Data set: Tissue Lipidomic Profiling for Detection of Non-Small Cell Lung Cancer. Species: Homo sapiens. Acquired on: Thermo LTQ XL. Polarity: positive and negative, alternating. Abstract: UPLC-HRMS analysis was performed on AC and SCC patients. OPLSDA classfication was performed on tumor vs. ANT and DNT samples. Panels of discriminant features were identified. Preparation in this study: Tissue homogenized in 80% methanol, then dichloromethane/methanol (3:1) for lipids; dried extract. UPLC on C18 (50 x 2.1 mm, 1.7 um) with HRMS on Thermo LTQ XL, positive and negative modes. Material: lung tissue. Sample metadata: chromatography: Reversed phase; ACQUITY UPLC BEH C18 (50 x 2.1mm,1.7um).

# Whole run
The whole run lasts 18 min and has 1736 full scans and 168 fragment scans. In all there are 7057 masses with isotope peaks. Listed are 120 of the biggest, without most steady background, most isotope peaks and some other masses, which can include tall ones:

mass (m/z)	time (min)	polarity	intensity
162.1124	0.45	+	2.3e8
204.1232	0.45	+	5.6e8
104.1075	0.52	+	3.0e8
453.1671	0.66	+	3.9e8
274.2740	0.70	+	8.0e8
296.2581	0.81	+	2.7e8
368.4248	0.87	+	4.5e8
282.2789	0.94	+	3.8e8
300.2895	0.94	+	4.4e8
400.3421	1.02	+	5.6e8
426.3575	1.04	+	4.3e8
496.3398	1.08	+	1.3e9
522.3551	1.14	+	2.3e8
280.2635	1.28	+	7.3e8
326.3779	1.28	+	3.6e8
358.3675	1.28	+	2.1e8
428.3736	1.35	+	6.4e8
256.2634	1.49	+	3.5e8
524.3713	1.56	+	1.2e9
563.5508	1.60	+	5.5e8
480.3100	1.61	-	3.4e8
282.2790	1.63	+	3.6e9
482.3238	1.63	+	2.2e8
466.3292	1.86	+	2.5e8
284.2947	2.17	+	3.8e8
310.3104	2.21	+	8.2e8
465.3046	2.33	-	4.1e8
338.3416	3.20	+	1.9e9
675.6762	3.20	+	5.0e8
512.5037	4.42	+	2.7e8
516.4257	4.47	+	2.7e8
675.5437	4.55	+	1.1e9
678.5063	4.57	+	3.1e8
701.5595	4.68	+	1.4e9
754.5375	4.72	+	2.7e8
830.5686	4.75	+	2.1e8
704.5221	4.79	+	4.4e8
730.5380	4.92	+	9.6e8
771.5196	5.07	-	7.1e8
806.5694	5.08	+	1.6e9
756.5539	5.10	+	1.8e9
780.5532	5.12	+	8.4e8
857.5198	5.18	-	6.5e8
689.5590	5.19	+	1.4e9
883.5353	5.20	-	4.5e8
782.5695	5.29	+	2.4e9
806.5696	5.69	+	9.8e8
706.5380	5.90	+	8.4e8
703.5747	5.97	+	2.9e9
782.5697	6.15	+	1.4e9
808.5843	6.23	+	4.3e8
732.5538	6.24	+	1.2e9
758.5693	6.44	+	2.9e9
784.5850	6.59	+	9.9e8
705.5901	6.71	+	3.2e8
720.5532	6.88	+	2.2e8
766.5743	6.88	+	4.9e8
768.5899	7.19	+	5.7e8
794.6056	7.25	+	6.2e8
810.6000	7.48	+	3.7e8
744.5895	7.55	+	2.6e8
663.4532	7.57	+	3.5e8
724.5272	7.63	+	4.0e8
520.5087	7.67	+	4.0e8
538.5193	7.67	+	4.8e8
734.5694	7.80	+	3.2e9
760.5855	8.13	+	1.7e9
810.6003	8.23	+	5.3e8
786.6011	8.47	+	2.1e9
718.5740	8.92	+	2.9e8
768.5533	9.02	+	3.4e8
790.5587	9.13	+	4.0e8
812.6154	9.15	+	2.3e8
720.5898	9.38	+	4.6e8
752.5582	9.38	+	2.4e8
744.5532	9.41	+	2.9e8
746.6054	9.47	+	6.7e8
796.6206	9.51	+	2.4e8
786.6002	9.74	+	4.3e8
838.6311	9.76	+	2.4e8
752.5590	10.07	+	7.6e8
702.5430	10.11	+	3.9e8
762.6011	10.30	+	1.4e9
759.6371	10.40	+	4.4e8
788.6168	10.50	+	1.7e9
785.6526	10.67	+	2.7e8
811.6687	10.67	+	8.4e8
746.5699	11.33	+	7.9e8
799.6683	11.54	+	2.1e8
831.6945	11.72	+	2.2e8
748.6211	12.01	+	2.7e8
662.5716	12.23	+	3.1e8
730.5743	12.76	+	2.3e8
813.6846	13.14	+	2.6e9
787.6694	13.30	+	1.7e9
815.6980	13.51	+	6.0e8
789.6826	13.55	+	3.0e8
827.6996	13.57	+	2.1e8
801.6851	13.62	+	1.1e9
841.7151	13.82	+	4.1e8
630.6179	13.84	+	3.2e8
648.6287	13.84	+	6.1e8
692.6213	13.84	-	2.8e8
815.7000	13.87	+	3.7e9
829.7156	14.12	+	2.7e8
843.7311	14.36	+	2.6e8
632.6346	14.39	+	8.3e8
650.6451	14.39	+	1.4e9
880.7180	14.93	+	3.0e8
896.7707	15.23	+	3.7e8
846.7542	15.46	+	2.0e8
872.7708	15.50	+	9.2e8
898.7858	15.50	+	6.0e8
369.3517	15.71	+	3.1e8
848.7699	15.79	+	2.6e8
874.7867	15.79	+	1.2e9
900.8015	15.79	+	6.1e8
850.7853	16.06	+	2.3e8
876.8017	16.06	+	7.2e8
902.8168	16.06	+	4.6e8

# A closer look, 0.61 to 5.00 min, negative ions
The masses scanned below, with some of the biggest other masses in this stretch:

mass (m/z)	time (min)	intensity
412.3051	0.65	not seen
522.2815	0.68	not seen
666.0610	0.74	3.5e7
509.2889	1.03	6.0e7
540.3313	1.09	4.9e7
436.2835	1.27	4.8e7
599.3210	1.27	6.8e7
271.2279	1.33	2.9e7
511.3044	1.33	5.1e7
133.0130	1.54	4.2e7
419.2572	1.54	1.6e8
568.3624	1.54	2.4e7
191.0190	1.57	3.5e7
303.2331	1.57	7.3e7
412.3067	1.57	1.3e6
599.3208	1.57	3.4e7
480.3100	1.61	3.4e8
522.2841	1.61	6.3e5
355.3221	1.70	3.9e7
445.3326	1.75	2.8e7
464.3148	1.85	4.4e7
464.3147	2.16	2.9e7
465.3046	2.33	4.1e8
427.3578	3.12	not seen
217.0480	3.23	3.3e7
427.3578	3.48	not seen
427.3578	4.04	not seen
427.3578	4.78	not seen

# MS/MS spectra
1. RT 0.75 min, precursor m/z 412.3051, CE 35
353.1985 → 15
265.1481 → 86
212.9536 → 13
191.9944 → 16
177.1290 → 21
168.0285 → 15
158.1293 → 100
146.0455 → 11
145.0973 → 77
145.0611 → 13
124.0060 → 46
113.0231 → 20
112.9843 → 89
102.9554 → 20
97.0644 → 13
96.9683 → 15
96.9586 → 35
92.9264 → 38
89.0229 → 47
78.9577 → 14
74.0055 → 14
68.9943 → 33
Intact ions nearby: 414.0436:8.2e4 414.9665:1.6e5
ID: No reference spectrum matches. No formula scored well. Low-mass fragments fit 158.1293 C7H16N3O-, 145.0611 C5H9N2O3-.

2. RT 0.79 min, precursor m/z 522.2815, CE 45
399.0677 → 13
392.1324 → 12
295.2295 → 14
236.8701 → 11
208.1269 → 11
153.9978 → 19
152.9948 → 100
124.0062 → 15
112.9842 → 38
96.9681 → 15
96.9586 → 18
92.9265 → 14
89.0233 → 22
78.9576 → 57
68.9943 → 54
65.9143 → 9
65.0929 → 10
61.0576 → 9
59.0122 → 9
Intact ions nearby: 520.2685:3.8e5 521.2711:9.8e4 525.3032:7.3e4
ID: Likely the lipid LPS 18:1 (C24H46NO9P, [M-H]-).

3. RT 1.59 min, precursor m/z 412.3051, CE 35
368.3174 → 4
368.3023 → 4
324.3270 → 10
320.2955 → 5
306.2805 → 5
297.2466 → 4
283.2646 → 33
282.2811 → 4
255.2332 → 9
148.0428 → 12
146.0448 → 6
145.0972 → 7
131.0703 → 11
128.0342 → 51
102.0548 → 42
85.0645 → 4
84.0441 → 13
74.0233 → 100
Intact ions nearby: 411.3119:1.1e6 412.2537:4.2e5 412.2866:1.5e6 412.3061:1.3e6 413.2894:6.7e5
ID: Best ion formula, uncertain: C23H42NO5-. The spectrum may be mixed.

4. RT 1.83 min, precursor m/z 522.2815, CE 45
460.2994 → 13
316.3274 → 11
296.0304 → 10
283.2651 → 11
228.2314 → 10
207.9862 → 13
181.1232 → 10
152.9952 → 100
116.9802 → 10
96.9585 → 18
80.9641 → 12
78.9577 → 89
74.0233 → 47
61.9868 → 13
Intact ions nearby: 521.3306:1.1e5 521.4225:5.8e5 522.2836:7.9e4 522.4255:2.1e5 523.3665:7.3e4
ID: Best ion formula, uncertain: C24H45NO9P-. The spectrum may be mixed.

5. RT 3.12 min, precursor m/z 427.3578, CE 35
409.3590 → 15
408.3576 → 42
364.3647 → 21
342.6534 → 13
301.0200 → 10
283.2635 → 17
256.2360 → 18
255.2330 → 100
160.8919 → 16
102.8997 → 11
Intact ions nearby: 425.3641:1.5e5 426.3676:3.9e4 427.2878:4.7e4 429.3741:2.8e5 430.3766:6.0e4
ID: Composition C29H47O2-; not identified further.

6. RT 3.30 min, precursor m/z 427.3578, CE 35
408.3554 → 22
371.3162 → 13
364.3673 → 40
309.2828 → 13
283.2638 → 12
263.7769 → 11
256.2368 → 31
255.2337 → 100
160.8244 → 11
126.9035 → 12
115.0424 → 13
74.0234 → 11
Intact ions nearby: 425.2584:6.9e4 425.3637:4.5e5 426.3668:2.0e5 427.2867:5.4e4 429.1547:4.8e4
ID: Best ion formula, uncertain: C29H47O2-.

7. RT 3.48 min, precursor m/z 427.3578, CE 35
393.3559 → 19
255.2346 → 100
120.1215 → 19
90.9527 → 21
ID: Best ion formula, uncertain: C29H47O2-.

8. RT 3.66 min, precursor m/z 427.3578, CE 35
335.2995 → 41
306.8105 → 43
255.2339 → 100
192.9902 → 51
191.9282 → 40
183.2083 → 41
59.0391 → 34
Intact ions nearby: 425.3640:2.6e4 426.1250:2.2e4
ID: Best ion formula, uncertain: C29H47O2-. Much of the strong signal is not assigned to this ion.

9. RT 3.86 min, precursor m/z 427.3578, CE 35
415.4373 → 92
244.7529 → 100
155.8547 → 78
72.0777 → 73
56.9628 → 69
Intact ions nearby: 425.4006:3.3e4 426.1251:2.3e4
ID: Best ion formula, uncertain: C29H47O2-. This scan alone may not settle the call. Much of the strong signal is not assigned to this ion.

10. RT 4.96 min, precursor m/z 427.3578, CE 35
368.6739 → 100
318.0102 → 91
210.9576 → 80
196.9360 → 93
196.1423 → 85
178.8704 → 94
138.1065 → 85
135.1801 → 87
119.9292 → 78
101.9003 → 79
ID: Best ion formula, uncertain: C29H47O2-. Much of the strong signal is not assigned to this ion.

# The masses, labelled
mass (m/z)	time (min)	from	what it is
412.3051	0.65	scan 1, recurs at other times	unknown (perhaps background, or a peak's tail)
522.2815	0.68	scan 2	likely LPS 18:1, C24H46NO9P [M-H]- (not in the survey scan, so doubtful)
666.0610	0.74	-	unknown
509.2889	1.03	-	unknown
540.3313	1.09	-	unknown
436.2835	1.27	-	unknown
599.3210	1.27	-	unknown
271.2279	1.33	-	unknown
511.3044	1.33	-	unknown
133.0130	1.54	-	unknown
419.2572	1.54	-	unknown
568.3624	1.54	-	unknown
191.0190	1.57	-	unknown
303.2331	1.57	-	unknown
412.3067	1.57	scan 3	tentatively C23H42NO5- (the spectrum may be mixed)
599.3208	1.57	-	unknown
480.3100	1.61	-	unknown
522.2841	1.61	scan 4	tentatively C24H45NO9P- (the spectrum may be mixed)
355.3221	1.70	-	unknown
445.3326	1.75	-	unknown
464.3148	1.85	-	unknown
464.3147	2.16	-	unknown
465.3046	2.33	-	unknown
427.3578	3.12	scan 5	probably C29H47O2- (not in the survey scan, so doubtful)
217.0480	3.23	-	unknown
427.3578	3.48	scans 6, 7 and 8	tentatively C29H47O2- (not in the survey scan, so doubtful)
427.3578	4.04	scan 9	tentatively C29H47O2- (the spectrum may be mixed) (not in the survey scan, so doubtful)
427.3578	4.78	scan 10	tentatively C29H47O2- (the spectrum may be mixed) (not in the survey scan, so doubtful)